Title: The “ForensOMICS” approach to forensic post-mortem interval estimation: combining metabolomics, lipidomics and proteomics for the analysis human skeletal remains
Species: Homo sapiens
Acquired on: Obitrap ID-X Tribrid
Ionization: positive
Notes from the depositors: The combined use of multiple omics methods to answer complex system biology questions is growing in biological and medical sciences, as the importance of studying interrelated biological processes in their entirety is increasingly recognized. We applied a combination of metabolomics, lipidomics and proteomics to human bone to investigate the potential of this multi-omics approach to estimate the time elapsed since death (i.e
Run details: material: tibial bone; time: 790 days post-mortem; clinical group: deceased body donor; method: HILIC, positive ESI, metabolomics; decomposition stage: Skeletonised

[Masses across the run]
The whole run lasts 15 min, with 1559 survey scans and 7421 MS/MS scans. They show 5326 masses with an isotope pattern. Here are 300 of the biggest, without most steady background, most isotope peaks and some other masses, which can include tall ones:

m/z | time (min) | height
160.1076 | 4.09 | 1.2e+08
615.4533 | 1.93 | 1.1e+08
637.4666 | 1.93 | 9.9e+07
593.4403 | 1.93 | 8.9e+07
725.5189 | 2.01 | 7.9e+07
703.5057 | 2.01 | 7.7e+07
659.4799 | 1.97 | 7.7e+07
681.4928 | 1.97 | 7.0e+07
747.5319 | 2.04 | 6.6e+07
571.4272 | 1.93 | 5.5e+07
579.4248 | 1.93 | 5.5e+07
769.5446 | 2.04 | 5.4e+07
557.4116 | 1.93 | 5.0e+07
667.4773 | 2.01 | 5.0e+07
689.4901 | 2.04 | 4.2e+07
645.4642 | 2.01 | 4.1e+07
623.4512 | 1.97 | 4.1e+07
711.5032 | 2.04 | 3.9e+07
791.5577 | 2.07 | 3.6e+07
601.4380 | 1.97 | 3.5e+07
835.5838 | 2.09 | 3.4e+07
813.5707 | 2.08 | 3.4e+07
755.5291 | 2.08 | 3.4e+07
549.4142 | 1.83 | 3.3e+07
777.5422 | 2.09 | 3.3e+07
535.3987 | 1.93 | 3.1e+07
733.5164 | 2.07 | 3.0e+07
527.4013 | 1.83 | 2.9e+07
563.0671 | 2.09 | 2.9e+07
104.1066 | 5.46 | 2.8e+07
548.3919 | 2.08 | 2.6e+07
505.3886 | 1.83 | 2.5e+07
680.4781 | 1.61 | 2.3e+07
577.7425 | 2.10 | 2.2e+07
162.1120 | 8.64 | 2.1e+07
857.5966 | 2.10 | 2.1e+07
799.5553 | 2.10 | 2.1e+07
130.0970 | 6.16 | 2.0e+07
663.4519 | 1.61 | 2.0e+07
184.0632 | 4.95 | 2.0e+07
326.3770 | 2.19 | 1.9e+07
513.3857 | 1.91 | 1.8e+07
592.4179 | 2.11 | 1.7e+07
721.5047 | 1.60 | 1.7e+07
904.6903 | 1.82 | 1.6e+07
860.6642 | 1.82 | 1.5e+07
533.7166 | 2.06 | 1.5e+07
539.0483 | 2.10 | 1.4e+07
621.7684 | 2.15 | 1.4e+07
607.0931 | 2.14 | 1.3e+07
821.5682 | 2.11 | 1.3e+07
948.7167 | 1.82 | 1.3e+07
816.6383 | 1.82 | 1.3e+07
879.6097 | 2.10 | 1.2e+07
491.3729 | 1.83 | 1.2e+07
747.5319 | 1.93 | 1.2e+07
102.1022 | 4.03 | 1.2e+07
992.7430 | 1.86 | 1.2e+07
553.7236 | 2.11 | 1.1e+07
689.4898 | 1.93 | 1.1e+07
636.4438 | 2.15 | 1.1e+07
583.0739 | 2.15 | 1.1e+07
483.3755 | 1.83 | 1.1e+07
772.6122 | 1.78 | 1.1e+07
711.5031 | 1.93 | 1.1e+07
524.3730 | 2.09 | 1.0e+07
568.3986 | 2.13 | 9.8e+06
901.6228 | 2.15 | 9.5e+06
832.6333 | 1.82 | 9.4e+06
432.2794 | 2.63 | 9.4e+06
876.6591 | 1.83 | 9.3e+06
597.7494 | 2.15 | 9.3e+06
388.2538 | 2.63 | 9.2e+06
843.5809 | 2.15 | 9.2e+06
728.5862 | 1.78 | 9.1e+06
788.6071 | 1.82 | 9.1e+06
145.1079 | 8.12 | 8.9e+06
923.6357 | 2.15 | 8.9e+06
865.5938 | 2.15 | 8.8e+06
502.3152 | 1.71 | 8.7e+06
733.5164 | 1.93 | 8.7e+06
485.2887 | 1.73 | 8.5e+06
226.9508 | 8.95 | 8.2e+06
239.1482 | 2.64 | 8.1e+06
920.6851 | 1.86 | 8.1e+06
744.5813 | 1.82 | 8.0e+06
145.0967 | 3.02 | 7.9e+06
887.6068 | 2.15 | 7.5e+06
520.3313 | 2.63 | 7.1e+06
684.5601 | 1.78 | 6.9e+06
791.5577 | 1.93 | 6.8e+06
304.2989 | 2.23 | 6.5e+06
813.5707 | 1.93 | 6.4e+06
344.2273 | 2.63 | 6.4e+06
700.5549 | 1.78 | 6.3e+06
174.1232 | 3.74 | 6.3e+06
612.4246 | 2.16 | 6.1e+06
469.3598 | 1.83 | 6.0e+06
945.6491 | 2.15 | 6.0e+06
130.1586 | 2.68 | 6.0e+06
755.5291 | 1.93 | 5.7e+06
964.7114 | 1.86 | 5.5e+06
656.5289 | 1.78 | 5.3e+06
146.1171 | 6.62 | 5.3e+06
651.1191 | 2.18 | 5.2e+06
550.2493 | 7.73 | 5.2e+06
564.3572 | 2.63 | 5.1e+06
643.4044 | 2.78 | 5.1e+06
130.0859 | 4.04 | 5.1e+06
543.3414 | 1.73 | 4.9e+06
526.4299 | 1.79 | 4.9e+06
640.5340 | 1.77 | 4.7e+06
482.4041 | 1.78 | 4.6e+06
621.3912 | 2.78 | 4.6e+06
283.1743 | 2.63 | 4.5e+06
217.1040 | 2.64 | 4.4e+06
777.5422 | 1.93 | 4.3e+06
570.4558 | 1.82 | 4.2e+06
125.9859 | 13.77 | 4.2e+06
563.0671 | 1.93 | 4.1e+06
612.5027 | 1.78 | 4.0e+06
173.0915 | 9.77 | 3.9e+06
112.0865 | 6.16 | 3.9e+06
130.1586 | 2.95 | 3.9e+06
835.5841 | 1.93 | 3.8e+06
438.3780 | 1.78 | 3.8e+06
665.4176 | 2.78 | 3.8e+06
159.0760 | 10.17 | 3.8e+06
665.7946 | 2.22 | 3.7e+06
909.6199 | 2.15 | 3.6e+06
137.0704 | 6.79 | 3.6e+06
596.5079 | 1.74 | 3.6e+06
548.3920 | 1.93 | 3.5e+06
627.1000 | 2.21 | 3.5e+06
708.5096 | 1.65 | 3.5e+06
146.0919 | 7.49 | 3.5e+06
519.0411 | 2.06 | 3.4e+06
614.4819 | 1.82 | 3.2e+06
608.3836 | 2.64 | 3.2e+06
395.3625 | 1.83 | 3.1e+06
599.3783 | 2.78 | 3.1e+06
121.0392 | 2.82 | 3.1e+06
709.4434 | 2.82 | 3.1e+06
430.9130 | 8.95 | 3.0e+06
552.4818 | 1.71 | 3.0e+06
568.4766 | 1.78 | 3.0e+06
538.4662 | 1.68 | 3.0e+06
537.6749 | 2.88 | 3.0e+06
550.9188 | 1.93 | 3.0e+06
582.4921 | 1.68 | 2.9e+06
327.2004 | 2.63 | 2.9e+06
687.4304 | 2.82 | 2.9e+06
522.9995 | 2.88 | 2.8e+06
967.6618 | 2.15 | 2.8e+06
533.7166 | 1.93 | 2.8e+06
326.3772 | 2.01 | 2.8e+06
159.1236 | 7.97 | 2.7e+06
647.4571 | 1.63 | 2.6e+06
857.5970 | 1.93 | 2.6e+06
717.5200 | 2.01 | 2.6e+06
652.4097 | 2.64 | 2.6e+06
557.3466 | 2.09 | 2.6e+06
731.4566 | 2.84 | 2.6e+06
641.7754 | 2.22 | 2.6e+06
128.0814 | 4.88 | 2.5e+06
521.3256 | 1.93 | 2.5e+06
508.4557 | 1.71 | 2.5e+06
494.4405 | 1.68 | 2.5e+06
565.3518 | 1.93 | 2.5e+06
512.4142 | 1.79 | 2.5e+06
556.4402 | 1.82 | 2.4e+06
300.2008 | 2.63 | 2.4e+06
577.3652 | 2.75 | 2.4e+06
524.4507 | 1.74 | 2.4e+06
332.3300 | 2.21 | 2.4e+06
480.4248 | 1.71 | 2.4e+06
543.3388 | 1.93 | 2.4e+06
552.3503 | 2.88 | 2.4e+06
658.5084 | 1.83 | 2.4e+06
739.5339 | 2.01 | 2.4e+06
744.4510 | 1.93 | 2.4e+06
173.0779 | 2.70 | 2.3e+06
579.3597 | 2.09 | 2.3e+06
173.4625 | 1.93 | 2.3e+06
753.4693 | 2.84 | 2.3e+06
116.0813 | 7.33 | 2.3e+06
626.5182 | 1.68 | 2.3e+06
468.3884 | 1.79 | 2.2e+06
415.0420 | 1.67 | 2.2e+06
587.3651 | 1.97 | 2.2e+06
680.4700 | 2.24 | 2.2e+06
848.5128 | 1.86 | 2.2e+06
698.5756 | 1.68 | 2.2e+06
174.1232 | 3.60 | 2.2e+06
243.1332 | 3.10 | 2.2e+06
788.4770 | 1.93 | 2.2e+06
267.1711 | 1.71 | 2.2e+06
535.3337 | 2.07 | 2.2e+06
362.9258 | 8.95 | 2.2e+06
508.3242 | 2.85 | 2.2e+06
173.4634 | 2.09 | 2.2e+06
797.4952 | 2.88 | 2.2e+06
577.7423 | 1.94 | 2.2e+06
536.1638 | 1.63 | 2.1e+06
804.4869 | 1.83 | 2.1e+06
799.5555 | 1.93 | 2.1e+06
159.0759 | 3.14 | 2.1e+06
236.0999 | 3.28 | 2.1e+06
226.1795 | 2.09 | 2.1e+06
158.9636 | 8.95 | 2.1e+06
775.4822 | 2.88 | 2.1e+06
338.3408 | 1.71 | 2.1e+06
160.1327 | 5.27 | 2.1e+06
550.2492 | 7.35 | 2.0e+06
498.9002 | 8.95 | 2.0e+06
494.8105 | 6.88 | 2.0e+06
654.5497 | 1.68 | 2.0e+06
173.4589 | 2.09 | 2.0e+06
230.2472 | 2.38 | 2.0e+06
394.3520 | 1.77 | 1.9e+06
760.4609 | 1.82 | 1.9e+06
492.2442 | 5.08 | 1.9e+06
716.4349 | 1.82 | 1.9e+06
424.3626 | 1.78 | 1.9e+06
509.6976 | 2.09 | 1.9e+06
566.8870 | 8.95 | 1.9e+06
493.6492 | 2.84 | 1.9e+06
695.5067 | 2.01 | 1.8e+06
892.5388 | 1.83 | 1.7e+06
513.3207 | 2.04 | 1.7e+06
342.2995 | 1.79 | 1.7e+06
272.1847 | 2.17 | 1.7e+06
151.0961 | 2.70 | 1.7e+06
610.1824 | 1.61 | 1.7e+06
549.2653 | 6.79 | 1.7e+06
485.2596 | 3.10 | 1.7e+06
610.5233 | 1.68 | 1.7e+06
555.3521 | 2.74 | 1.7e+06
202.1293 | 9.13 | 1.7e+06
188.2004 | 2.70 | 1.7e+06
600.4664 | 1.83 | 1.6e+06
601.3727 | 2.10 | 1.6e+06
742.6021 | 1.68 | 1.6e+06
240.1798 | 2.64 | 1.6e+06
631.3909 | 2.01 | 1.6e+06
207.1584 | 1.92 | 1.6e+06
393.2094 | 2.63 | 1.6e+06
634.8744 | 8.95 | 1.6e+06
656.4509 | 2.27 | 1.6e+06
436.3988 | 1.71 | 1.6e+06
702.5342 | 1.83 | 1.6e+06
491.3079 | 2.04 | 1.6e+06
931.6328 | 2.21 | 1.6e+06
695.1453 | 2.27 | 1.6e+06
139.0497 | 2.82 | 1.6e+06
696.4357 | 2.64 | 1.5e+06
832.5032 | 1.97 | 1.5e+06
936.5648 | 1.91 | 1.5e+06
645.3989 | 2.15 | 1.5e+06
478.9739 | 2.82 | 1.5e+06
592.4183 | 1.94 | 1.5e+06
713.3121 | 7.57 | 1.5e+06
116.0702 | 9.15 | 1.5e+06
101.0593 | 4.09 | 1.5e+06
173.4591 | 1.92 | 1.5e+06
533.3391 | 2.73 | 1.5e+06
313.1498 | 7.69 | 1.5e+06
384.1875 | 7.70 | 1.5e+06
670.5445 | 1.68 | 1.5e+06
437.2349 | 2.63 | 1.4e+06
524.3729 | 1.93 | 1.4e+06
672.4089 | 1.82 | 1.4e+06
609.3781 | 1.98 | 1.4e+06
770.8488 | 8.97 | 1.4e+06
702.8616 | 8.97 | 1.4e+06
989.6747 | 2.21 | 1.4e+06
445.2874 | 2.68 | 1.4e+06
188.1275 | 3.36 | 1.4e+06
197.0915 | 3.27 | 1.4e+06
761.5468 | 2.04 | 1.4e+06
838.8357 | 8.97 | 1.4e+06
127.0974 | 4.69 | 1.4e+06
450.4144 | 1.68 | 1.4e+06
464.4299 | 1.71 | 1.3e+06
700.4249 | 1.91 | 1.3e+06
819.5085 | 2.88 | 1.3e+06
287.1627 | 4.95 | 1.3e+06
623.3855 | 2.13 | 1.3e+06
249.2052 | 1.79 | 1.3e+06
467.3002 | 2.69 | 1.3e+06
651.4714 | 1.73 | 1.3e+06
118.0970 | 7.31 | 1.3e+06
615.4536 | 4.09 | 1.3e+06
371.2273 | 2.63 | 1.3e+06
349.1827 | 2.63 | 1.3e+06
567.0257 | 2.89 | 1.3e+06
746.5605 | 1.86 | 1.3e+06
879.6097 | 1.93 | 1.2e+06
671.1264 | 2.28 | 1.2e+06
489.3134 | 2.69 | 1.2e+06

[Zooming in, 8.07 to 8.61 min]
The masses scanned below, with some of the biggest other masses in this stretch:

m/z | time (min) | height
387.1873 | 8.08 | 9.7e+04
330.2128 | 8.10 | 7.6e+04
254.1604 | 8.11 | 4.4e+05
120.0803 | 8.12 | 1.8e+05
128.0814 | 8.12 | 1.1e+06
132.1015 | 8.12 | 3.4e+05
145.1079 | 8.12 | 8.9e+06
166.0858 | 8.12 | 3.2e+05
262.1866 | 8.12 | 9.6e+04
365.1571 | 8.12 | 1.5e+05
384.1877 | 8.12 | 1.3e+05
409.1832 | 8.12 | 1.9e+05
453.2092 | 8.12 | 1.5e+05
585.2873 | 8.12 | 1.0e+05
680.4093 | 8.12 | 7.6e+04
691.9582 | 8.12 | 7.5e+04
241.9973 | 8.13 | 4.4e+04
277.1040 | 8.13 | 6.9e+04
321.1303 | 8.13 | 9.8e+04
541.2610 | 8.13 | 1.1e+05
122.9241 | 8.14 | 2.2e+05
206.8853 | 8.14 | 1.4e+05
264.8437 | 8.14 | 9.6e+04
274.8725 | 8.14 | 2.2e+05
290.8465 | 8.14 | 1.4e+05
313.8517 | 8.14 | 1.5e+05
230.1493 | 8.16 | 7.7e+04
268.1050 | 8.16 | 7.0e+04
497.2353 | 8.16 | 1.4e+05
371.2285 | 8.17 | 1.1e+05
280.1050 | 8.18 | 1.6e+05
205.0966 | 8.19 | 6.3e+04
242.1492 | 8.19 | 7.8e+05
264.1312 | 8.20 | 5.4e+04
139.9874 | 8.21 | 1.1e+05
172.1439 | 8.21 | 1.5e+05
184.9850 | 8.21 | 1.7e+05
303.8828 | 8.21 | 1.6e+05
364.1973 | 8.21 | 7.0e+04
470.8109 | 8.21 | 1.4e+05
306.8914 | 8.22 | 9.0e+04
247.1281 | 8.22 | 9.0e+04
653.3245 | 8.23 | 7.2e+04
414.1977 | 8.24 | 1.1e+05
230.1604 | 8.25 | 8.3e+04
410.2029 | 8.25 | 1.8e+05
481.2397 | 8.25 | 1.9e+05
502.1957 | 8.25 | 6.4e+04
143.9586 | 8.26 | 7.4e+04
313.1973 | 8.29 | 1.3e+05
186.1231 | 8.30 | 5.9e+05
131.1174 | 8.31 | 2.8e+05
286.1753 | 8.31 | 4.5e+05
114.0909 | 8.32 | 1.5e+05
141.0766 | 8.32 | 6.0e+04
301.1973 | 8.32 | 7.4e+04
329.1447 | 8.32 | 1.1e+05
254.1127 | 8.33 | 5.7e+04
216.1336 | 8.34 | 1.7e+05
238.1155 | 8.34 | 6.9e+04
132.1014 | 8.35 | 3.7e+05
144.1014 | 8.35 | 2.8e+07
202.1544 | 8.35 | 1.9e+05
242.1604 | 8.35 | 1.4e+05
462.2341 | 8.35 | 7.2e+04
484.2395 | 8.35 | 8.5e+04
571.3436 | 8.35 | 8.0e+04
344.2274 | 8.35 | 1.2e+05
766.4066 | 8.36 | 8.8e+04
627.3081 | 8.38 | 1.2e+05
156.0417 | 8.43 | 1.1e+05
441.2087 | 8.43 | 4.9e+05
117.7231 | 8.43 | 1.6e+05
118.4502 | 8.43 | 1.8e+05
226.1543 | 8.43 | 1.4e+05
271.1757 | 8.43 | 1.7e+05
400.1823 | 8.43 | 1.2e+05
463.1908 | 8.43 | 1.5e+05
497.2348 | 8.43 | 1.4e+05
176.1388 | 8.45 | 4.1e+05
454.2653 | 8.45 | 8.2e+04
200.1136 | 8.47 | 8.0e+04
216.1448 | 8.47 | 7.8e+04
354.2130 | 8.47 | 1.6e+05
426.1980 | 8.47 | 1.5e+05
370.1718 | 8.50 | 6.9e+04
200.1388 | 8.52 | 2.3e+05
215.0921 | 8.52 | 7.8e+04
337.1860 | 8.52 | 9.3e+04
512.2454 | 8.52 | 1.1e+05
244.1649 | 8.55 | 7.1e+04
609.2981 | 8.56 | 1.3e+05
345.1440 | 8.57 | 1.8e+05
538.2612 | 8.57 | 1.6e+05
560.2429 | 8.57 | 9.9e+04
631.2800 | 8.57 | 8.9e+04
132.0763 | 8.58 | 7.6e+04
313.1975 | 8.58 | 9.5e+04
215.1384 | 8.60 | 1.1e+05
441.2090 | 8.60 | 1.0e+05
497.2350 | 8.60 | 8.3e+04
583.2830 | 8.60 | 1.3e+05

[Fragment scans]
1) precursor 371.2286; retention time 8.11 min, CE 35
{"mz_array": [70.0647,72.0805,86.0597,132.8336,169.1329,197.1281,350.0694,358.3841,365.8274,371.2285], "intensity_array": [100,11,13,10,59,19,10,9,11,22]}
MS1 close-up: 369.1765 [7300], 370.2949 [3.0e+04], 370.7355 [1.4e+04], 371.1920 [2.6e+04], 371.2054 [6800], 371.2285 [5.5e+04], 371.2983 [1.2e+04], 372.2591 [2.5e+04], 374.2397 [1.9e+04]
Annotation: C17H31N4O5+; most likely C17H30N4O5 as [M+H]+. No structure assigned. A better scan would help confirm this. (p = 0.85) The spectrum may be mixed.
Ranked candidates for C17H30N4O5 [M+H]+:
0.17 CC(C)C(NC(=O)C1CCCN1C(=O)C(NC(=O)CN)C(C)C)C(=O)O (in silico)
0.83 something else
Assigned peaks:
70.0647 C4H8N+
72.0805 C4H10N+
86.0597 C4H8NO+
169.1329 C9H17N2O+
197.1281 C10H17N2O2+
371.2285 precursor

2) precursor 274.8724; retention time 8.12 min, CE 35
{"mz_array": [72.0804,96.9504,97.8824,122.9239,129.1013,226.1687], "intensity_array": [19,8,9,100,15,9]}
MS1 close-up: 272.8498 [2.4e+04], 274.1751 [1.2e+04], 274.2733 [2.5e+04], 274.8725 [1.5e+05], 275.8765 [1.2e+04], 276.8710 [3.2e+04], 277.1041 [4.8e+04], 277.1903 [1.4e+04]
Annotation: No confident match or formula.

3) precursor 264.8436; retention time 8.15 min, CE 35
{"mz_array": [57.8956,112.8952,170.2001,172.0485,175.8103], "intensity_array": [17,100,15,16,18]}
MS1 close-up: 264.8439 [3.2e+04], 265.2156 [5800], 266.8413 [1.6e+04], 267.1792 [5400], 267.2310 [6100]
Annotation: Likely inorganic or metal-containing ion. (p = 0.65)

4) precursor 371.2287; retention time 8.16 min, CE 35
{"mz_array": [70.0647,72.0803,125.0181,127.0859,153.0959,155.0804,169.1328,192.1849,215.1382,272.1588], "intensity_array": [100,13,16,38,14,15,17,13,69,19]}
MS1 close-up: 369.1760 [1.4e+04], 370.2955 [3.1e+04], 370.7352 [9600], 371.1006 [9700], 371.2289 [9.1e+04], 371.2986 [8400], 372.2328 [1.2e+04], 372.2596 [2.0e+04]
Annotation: C17H31N4O5+; most likely C17H30N4O5 as [M+H]+. No structure assigned. (p = 0.90).
Ranked candidates for C17H30N4O5 [M+H]+:
0.21 CC(C)C(NC(=O)C1CCCN1C(=O)C(NC(=O)CN)C(C)C)C(=O)O (in silico)
0.79 something else
Assigned peaks:
70.0647 C4H8N+
72.0803 C4H10N+
127.0859 C6H11N2O+
155.0804 C7H11N2O2+
169.1328 C9H17N2O+
215.1382 C10H19N2O3+
272.1588 C12H22N3O4+ (loss of C5H9NO)

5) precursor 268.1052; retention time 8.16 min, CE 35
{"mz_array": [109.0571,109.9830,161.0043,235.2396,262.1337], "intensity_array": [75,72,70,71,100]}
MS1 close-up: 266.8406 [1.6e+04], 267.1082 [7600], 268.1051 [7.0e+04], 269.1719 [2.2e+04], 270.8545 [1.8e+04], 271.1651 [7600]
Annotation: Ion formula probably C10H19KN3O3+. This ion alone may not settle the call. Some main peaks are unassigned, so the spectrum may be mixed.

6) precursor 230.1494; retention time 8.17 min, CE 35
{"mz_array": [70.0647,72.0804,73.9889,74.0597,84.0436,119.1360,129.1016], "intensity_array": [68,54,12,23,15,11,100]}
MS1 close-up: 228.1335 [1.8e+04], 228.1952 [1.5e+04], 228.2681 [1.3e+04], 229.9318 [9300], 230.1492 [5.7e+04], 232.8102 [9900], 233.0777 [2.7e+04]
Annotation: C10H20N3O3+; most likely C10H19N3O3 as [M+H]+. No structure assigned. (p = 0.73).
Assigned peaks:
70.0647 C4H8N+
72.0804 C4H10N+
74.0597 C3H8NO+
84.0436 C4H6NO+
129.1016 C6H13N2O+

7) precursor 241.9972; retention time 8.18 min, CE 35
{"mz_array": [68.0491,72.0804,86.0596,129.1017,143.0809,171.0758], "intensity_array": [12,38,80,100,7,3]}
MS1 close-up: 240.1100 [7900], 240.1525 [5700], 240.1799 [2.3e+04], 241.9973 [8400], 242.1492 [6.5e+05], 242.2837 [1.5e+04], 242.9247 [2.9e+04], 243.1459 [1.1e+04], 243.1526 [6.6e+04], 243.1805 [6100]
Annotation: Not annotated. The spectrum may be mixed.

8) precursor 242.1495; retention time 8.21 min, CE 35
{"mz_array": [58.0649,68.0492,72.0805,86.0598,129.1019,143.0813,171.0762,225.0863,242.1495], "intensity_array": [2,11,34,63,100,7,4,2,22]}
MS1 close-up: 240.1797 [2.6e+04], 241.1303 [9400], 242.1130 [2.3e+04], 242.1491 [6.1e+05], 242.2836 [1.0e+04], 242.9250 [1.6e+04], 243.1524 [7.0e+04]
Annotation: [M+H]+ of C11H19N3O3; probably O=C(NCC(=O)N1CCCC1)C1CC(O)CN1 or a near isomer. (p = 0.77).
Assigned peaks:
68.0492 C4H6N+
72.0805 C4H10N+
86.0598 C4H8NO+
129.1019 C6H13N2O+
143.0813 C6H11N2O2+ (loss of C5H9NO)
242.1495 precursor

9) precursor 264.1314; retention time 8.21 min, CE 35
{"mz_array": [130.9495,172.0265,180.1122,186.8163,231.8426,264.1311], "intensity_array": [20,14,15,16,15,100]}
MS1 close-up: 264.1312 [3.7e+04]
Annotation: Comes out with scan 8, and the two masses fit one molecule, C11H19N3O3, as [M+H]+ there and [M+Na]+ here. The ion is then C11H19N3NaO3+.

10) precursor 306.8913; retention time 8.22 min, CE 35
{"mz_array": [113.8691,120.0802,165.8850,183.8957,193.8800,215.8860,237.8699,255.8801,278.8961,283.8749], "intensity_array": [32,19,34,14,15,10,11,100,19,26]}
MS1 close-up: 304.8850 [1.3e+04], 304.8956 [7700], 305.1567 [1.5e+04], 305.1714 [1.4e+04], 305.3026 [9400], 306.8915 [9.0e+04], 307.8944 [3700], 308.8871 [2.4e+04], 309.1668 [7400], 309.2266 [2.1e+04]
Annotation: Likely inorganic or metal-containing ion. (p = 0.80)

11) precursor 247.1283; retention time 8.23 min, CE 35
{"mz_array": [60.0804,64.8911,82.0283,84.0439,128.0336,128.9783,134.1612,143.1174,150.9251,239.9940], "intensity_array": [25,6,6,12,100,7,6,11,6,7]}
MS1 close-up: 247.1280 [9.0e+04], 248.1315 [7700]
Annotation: Ion formula probably C10H19N2O5+. (p = 0.80).
Assigned peaks:
60.0804 C3H10N+
82.0283 C4H4NO+
84.0439 C4H6NO+
128.0336 C5H6NO3+
143.1174 C7H15N2O+

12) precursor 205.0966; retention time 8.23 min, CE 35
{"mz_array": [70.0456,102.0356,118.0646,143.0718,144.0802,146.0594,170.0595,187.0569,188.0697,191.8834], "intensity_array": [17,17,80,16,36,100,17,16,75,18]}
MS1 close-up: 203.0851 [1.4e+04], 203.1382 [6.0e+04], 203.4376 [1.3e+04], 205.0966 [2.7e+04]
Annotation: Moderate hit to Tryptophan, NC(Cc1c[nH]c2ccccc12)C(=O)O; C11H12N2O2 as [M+H]+. The formula is firmer than the structure.
Assigned peaks:
118.0646 C8H8N+ (loss of C3H5NO2)
143.0718 C10H9N+•
144.0802 C10H10N+ (loss of CH3NO2)
146.0594 C9H8NO+ (loss of C2H5NO)
170.0595 C11H8NO+ (loss of H2O + NH3)
188.0697 C11H10NO2+ (loss of NH3)

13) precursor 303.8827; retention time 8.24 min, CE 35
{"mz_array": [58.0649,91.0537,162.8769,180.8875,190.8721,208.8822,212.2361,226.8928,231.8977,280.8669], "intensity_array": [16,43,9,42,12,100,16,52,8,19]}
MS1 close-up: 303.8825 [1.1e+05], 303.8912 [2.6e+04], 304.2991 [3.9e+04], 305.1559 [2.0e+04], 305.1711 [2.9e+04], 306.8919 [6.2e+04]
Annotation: Likely inorganic or metal-containing ion. A better scan would help confirm this. (p = 0.78)

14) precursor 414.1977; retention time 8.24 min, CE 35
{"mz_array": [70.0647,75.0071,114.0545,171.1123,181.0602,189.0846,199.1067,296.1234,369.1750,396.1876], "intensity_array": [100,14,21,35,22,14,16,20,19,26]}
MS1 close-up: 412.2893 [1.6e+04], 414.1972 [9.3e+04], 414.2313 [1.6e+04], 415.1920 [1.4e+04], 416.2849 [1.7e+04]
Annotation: Mass differences fit H2O to 396.1876, CH3NO to 369.1750.

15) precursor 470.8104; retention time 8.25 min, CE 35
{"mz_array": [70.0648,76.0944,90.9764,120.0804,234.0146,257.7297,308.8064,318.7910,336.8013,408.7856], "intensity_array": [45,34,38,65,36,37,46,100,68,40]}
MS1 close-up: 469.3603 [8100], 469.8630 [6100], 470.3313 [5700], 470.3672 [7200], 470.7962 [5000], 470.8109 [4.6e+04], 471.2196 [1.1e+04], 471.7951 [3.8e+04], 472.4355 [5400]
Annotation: Likely inorganic or metal-containing ion. A better scan would help confirm this. (p = 0.78)

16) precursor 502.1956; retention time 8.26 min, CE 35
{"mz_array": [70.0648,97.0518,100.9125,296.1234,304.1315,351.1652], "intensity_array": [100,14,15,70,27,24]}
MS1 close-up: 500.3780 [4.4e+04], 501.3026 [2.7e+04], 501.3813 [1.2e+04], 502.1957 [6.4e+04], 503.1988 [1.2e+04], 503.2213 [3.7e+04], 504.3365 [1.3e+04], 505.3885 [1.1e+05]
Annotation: Ranked ion formulas (unconfirmed): C28H28N3O6+, score 0.21.

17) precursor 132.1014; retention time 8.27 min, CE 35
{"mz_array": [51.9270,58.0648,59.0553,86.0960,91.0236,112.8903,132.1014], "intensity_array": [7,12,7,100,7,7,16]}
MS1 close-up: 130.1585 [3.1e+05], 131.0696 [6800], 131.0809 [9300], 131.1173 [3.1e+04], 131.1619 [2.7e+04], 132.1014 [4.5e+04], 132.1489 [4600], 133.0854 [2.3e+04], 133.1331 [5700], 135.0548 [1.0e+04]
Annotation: The ion is C6H14NO2+. (p = 0.99).
Ranked candidates for C6H13NO2 [M+H]+:
0.11 tert-leucine, CC(C)(C)C(N)C(=O)O
0.89 something else
Assigned peaks:
58.0648 C3H8N+ (loss of C3H6O2)
86.0960 C5H12N+ (loss of CH2O2)
132.1014 precursor

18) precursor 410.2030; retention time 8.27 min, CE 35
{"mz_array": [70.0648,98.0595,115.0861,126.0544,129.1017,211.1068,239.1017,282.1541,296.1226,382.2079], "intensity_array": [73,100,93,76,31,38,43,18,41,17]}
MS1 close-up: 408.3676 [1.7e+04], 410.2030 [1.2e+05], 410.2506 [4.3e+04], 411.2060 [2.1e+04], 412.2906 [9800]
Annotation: Ion formula probably C18H28N5O6+. (p = 0.61).
Ranked candidates for C18H27N5O6 [M+H]+:
0.14 NC(=O)C1CCCN1C(=O)CNC(=O)C1CC(O)CN1C(=O)C1CCCN1C=O (in silico)
0.86 something else
Assigned peaks:
70.0648 C4H8N+
98.0595 C5H8NO+
115.0861 C5H11N2O+
126.0544 C6H8NO2+
129.1017 C6H13N2O+
211.1068 C10H15N2O3+
239.1017 C11H15N2O4+
282.1541 C12H20N5O3+
296.1226 C13H18N3O5+

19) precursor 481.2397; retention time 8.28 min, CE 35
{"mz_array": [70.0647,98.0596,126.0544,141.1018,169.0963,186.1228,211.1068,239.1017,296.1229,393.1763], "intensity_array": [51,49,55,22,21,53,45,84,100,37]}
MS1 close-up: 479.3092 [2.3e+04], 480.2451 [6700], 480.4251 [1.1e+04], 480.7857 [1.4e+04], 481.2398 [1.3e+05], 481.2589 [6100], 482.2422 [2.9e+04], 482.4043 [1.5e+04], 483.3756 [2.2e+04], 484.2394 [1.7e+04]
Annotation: C21H33N6O7+; most likely C21H32N6O7 as [M+H]+. No structure assigned. (p = 0.89).
Ranked candidates for C21H32N6O7 [M+H]+:
0.22 CC(NC(=O)C1CCCN1C(=O)CNC(=O)C1CC(O)CN1C(=O)C1CCCN1C=O)C(N)=O (in silico)
0.78 something else
Assigned peaks:
70.0647 C4H8N+
98.0596 C5H8NO+
126.0544 C6H8NO2+
141.1018 C7H13N2O+
169.0963 C8H13N2O2+
186.1228 C8H16N3O2+
211.1068 C10H15N2O3+
239.1017 C11H15N2O4+
296.1229 C13H18N3O5+

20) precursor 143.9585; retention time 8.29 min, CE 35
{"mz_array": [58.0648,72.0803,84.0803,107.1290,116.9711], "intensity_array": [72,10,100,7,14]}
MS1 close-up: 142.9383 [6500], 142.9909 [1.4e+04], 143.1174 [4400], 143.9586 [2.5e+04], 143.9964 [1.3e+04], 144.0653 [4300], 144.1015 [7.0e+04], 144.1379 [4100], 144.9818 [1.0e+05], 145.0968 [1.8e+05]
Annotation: No annotation. The spectrum may be mixed.

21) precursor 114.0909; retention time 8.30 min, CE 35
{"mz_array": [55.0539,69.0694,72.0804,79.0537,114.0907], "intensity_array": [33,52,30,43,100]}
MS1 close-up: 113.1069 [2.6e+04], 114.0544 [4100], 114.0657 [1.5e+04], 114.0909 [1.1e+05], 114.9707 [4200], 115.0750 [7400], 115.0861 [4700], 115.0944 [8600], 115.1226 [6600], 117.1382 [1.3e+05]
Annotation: The ion is C6H12NO+. (p = 1.00).
Assigned peaks:
55.0539 C4H7+ (loss of C2H5NO)
69.0694 C5H9+ (loss of CH3NO)
72.0804 C4H10N+ (loss of C2H2O)
79.0537 C6H7+ (loss of H2O + NH3)
114.0907 precursor

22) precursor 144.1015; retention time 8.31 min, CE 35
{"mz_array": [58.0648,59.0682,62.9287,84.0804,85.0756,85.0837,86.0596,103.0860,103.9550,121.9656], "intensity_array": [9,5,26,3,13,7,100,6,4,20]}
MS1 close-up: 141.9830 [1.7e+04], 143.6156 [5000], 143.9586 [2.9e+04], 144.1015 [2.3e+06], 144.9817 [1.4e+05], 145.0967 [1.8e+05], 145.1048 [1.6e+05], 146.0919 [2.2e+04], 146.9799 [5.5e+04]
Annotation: The ion is C7H14NO2+. (p = 0.99).
Assigned peaks:
58.0648 C3H8N+ (loss of C4H6O2)
86.0596 C4H8NO+ (loss of C3H6O)

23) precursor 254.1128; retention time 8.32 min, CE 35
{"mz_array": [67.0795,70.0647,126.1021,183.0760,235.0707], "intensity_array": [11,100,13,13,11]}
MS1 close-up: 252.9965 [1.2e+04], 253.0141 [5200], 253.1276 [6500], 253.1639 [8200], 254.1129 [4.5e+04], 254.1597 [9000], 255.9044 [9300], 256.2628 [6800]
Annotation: C11H16N3O4+; most likely C11H15N3O4 as [M+H]+. No structure assigned. (p = 0.76).
Assigned peaks:
70.0647 C4H8N+
126.1021 C6H12N3+
183.0760 C8H11N2O3+ (loss of C3H5NO)

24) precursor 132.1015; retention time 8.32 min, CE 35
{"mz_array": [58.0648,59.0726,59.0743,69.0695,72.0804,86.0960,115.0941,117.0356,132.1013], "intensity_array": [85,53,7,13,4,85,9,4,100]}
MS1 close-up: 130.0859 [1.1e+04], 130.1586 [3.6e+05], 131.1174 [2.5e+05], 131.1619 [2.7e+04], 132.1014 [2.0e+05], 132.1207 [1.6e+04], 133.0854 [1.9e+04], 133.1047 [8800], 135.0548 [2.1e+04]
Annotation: C6H14NO2+; most likely C6H13NO2 as [M+H]+. No structure assigned. (p = 0.89).
Ranked candidates for C6H13NO2 [M+H]+:
0.24 Alanine betaine, CC(C(=O)[O-])[N+](C)(C)C
0.06 Leucine, CC(C)CC(N)C(=O)O
0.06 Isoleucine, CCC(C)C(N)C(=O)O
0.64 something else
Assigned peaks:
58.0648 C3H8N+ (loss of C3H6O2)
69.0695 C5H9+ (loss of CH5NO2)
72.0804 C4H10N+ (loss of C2H4O2)
86.0960 C5H12N+ (loss of CH2O2)
132.1013 precursor

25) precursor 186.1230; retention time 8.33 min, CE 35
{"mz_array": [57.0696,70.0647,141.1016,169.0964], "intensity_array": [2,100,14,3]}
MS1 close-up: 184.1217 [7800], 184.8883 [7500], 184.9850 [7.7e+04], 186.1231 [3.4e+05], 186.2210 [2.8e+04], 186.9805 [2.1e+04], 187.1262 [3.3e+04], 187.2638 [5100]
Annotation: The ion is C8H16N3O2+. (p = 1.00).
Assigned peaks:
70.0647 C4H8N+
141.1016 C7H13N2O+ (loss of CH3NO)

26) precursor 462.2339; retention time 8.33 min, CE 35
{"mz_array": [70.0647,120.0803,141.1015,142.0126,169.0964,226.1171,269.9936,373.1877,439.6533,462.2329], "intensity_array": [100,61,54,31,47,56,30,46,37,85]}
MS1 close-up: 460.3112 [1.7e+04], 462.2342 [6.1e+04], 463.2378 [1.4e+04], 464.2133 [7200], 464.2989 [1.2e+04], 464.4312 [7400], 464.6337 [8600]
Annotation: C22H32N5O6+; most likely C22H31N5O6 as [M+H]+. No structure assigned. (p = 0.91). Class: Polypeptides. A better scan would help confirm this.
Ranked candidates for C22H31N5O6 [M+H]+:
0.19 CC(NC(=O)C(Cc1ccccc1)NC(=O)CNC(=O)C(C)NC(=O)C1CCCN1)C(=O)O (in silico)
0.81 something else
Assigned peaks:
70.0647 C4H8N+
120.0803 C8H10N+
141.1015 C7H13N2O+
142.0126 C5H4NO4+
169.0964 C8H13N2O2+
226.1171 C10H16N3O3+
462.2329 precursor

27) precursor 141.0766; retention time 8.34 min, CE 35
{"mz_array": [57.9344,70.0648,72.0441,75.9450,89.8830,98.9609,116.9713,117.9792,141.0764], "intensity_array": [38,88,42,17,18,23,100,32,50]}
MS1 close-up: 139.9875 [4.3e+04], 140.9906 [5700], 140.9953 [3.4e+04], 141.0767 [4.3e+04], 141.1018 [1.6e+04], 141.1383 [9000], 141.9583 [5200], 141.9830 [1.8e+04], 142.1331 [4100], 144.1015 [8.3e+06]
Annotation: Ion formula probably C5H9N4O+. The spectrum may be mixed.

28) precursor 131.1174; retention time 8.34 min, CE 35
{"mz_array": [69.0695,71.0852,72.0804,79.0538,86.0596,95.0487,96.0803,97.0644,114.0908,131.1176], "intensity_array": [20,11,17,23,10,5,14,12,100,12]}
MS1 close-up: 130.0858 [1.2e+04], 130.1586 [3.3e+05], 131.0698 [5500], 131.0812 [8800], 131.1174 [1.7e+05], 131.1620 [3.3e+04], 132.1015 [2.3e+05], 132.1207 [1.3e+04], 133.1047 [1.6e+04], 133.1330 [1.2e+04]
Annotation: Tentatively epsilon-aminocaproamide, NCCCCCC(N)=O (C6H14N2O, [M+H]+). (p = 0.56).
Ranked candidates for C6H14N2O [M+H]+:
0.56 epsilon-aminocaproamide, NCCCCCC(N)=O
0.44 something else
Assigned peaks:
69.0695 C5H9+ (loss of CH6N2O)
71.0852 C5H11+ (loss of CH4N2O)
72.0804 C4H10N+ (loss of C2H5NO)
86.0596 C4H8NO+ (loss of C2H7N)
96.0803 C6H10N+ (loss of H2O + NH3)
114.0908 C6H12NO+ (loss of NH3)
131.1176 precursor

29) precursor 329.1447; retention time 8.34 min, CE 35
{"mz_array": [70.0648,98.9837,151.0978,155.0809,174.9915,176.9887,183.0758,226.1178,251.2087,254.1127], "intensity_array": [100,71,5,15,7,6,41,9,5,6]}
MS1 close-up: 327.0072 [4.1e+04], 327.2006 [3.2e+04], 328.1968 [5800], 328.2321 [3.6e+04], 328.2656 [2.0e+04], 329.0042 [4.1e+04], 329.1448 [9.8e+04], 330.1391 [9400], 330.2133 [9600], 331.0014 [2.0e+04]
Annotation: Ion formula probably C13H21N4O6+. (p = 0.58).
Ranked candidates for C13H20N4O6 [M+H]+:
0.15 CC(NC(=O)C1CCCN1C(=O)CNC=O)C(=O)NCC(=O)O (in silico)
0.85 something else
Assigned peaks:
70.0648 C4H8N+
151.0978 C7H11N4+
155.0809 C7H11N2O2+
183.0758 C8H11N2O3+
226.1178 C10H16N3O3+
254.1127 C11H16N3O4+ (loss of C2H5NO2)

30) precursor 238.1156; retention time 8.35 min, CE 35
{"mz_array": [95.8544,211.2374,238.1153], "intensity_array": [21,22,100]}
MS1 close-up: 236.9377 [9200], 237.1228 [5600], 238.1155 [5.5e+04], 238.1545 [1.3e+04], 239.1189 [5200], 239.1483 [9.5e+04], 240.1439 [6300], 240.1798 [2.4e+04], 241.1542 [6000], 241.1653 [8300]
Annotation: The ion is C9H17N3NaO3+. This ion alone may not settle the call.

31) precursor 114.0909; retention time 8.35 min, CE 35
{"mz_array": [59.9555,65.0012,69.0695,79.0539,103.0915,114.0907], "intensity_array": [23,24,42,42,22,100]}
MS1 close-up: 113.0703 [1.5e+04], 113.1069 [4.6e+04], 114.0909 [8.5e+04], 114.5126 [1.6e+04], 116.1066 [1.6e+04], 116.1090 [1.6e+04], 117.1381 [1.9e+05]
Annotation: The ion is C6H12NO+. (p = 1.00).
Assigned peaks:
69.0695 C5H9+ (loss of CH3NO)
79.0539 C6H7+ (loss of H2O + NH3)
114.0907 precursor

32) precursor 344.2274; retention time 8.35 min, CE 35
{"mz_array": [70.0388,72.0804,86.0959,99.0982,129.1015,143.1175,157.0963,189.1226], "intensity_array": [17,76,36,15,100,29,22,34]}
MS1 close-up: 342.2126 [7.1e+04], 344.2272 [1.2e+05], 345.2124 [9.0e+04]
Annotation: Unknown.

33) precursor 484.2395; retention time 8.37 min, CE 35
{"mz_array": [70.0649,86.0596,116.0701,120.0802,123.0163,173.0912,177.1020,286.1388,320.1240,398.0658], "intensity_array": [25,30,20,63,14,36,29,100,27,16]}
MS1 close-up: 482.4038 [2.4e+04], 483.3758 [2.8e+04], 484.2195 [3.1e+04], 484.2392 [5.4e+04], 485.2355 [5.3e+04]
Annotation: Unknown.

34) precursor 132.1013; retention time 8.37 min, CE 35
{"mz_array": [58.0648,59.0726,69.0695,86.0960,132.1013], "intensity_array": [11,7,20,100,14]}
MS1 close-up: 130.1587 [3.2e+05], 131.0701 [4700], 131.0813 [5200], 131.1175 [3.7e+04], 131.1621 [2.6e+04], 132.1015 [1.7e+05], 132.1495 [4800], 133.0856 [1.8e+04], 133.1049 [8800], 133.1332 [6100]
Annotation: Tentatively Isoleucine, CCC(C)C(N)C(=O)O or a related isomer (C6H13NO2, [M+H]+). (p = 0.52).
Assigned peaks:
58.0648 C3H8N+ (loss of C3H6O2)
69.0695 C5H9+ (loss of CH5NO2)
86.0960 C5H12N+ (loss of CH2O2)
132.1013 precursor

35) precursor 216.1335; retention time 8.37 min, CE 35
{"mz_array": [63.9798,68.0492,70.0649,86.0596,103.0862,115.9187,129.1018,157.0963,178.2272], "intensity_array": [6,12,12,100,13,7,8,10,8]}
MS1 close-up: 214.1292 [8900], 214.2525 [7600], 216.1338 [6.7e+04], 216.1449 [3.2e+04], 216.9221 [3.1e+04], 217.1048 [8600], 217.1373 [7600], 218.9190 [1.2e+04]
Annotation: C9H18N3O3+; most likely C9H17N3O3 as [M+H]+. No structure assigned. (p = 0.96). Class: Carboxylic acids and derivatives.
Ranked candidates for C9H17N3O3 [M+H]+:
0.43 CCNC(=O)CNC(=O)C1CC(O)CN1
0.36 CN(C)C(=O)CNC(=O)C1CC(O)CN1
0.21 something else
Assigned peaks:
68.0492 C4H6N+
70.0649 C4H8N+
86.0596 C4H8NO+
103.0862 C4H11N2O+
129.1018 C6H13N2O+ (loss of C3H5NO2)
157.0963 C7H13N2O2+ (loss of C2H5NO)

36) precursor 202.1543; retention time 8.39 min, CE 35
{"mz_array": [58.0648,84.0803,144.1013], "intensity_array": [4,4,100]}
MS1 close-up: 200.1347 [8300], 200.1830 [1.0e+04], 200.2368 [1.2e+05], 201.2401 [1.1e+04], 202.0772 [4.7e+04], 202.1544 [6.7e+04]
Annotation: The ion is C9H20N3O2+. (p = 0.97).
Assigned peaks:
58.0648 C3H8N+
144.1013 C7H14NO2+ (loss of C2H6N2)

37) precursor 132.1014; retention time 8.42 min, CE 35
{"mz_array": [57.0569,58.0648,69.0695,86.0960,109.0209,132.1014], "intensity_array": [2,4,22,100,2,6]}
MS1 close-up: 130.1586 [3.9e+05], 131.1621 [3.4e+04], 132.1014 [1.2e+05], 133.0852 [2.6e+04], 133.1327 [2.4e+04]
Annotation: C6H14NO2+; most likely C6H13NO2 as [M+H]+. No structure assigned. (p = 0.99). Class: Carboxylic acids and derivatives.
Ranked candidates for C6H13NO2 [M+H]+:
0.36 Isoleucine, CCC(C)C(N)C(=O)O
0.64 something else
Assigned peaks:
69.0695 C5H9+ (loss of CH5NO2)
86.0960 C5H12N+ (loss of CH2O2)
132.1014 precursor

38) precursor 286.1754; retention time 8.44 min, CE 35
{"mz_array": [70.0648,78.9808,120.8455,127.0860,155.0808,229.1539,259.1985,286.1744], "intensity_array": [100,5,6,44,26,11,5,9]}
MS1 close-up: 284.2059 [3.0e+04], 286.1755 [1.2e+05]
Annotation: C13H24N3O4+; most likely C13H23N3O4 as [M+H]+. No structure assigned. (p = 0.97).
Ranked candidates for C13H23N3O4 [M+H]+:
0.15 Gly-Pro-Ile, CCC(C)C(NC(=O)C1CCCN1C(=O)CN)C(=O)O
0.10 Gly-Pro-Leu, CC(C)CC(NC(=O)C1CCCN1C(=O)CN)C(=O)O
0.75 something else
Assigned peaks:
70.0648 C4H8N+
127.0860 C6H11N2O+
155.0808 C7H11N2O2+
229.1539 C11H21N2O3+ (loss of C2H3NO)
286.1744 precursor

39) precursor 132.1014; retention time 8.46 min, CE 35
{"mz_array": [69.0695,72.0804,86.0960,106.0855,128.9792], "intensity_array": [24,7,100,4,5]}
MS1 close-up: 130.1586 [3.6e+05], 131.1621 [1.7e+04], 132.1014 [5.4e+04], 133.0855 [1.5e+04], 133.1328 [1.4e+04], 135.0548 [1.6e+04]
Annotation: Tentatively Leucine, CC(C)CC(N)C(=O)O or a related isomer (C6H13NO2, [M+H]+). (p = 0.54).
Assigned peaks:
69.0695 C5H9+ (loss of CH5NO2)
72.0804 C4H10N+ (loss of C2H4O2)
86.0960 C5H12N+ (loss of CH2O2)
106.0855 C4H12NO2+ (loss of C2H2)

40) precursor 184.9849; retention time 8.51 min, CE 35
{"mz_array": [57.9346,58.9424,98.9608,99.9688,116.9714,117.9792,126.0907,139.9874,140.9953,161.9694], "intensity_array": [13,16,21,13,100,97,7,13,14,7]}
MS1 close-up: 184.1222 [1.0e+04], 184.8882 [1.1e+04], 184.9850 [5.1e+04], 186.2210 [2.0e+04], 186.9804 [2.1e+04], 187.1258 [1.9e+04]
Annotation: Likely inorganic or metal-containing ion. (p = 0.80)

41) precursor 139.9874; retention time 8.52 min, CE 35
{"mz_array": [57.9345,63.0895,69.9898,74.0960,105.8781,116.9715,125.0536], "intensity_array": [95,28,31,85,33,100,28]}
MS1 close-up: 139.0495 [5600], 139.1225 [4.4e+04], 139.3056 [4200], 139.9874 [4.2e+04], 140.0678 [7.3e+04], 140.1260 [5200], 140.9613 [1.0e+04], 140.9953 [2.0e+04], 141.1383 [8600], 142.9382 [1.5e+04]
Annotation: Likely inorganic or metal-containing ion. A better scan would help confirm this. (p = 0.78) The spectrum may be mixed.

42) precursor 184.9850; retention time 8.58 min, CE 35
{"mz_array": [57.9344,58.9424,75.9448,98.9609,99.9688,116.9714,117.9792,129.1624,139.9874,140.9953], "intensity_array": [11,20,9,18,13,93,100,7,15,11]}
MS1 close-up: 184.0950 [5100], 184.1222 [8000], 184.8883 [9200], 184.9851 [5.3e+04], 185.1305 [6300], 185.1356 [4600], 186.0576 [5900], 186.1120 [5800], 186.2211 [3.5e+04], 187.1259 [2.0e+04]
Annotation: Likely inorganic or metal-containing ion. (p = 0.80)

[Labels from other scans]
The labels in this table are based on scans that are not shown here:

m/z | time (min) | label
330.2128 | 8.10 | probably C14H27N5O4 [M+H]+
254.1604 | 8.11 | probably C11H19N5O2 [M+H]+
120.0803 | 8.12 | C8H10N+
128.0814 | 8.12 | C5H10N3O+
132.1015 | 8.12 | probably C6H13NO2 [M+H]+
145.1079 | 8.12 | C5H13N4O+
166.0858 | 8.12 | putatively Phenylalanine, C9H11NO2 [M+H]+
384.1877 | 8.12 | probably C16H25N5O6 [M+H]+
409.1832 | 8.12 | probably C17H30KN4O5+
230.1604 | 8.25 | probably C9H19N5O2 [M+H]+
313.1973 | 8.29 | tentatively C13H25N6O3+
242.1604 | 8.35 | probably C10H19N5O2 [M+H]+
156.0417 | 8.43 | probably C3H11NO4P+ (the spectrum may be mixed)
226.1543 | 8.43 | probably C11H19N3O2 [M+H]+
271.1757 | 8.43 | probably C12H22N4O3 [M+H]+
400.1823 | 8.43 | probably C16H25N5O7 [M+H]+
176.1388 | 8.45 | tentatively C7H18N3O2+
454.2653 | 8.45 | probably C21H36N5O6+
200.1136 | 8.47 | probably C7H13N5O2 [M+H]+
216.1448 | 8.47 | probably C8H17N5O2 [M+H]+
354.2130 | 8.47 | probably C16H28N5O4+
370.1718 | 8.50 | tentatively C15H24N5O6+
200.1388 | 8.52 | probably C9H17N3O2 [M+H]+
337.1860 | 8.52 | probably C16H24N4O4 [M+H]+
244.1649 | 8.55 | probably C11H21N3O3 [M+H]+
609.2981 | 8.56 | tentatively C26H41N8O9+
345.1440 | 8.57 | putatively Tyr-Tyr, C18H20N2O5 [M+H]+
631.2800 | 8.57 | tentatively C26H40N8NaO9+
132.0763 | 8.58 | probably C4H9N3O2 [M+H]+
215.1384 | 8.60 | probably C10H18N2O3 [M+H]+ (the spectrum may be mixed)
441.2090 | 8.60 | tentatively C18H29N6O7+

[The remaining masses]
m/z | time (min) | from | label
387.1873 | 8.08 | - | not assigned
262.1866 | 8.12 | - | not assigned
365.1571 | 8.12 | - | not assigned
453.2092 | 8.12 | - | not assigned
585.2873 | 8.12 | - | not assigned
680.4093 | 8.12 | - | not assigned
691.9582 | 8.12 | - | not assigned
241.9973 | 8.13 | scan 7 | not assigned
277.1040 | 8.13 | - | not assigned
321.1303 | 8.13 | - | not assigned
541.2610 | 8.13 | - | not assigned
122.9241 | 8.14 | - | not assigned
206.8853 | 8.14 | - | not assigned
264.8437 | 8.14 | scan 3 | probably an inorganic or metal-containing ion
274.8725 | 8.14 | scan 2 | not assigned
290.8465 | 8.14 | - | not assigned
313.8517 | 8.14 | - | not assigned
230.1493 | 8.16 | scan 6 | probably C10H19N3O3 [M+H]+
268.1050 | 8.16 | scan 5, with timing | probably [M+K]+ of the molecule that gives 230.1493 (C10H19N3O3)
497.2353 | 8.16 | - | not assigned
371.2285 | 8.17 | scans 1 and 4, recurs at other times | probably C17H30N4O5 [M+H]+ (the spectrum may be mixed) (perhaps background, or a peak's tail)
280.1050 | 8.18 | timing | probably [M+K]+ of the molecule that gives 242.1492 (likely O=C(NCC(=O)N1CCCC1)C1CC(O)CN1 or an isomer)
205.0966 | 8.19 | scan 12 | tentatively Tryptophan or an isomer, C11H12N2O2 [M+H]+
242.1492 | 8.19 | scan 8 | likely O=C(NCC(=O)N1CCCC1)C1CC(O)CN1 or an isomer, C11H19N3O3 [M+H]+
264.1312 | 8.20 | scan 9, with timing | probably [M+Na]+ of the molecule that gives 242.1492 (likely O=C(NCC(=O)N1CCCC1)C1CC(O)CN1 or an isomer)
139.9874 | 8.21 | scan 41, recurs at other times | probably an inorganic or metal-containing ion (perhaps background, or a peak's tail)
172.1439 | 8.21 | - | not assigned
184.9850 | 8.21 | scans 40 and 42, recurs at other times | probably an inorganic or metal-containing ion (perhaps background, or a peak's tail)
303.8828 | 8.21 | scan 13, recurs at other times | probably an inorganic or metal-containing ion (perhaps background, or a peak's tail)
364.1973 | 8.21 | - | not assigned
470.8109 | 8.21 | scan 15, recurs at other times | probably an inorganic or metal-containing ion (perhaps background, or a peak's tail)
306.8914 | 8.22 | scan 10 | probably an inorganic or metal-containing ion
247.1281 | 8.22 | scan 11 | tentatively C10H19N2O5+
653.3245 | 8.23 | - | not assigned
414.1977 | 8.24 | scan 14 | not assigned
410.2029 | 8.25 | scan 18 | tentatively C18H28N5O6+
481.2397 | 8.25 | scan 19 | probably C21H32N6O7 [M+H]+
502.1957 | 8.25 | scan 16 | not assigned
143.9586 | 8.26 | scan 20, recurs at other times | not assigned (perhaps background, or a peak's tail)
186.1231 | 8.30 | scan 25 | C8H16N3O2+
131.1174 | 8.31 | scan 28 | tentatively epsilon-aminocaproamide, C6H14N2O [M+H]+
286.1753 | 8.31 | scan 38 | probably C13H23N3O4 [M+H]+
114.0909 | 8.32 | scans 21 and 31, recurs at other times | C6H12NO+ (perhaps background, or a peak's tail)
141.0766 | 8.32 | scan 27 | tentatively C5H9N4O+ (the spectrum may be mixed)
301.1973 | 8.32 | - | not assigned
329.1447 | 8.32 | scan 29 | tentatively C13H21N4O6+
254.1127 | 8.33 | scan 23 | probably C11H15N3O4 [M+H]+
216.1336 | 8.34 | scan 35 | probably C9H17N3O3 [M+H]+
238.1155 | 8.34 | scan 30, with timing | probably [M+Na]+ of the molecule that gives 216.1336 (C9H17N3O3)
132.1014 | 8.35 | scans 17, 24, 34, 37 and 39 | tentatively Isoleucine or an isomer, C6H13NO2 [M+H]+
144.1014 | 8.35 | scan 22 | C7H14NO2+
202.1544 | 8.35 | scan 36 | C9H20N3O2+
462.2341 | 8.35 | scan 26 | probably C22H31N5O6 [M+H]+
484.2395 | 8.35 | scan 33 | not assigned
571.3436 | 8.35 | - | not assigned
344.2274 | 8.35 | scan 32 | not assigned
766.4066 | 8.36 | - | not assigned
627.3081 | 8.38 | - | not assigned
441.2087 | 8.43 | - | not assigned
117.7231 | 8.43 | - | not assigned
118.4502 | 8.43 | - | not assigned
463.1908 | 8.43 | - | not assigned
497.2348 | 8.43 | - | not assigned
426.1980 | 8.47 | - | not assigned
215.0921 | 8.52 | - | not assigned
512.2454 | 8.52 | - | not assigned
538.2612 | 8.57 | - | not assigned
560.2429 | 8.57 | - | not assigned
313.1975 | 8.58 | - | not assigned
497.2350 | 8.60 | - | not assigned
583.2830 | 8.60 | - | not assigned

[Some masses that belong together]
- At 8.16 min, 2 masses probably come from one molecule, C10H19N3O3: 230.1493 [M+H]+ and 268.1050 [M+K]+.
- At 8.19 min, 3 masses probably come from one molecule, likely O=C(NCC(=O)N1CCCC1)C1CC(O)CN1 or an isomer (C11H19N3O3): 242.1492 [M+H]+, 264.1312 [M+Na]+ and 280.1050 [M+K]+.
- At 8.34 min, 2 masses probably come from one molecule, C9H17N3O3: 216.1336 [M+H]+ and 238.1155 [M+Na]+.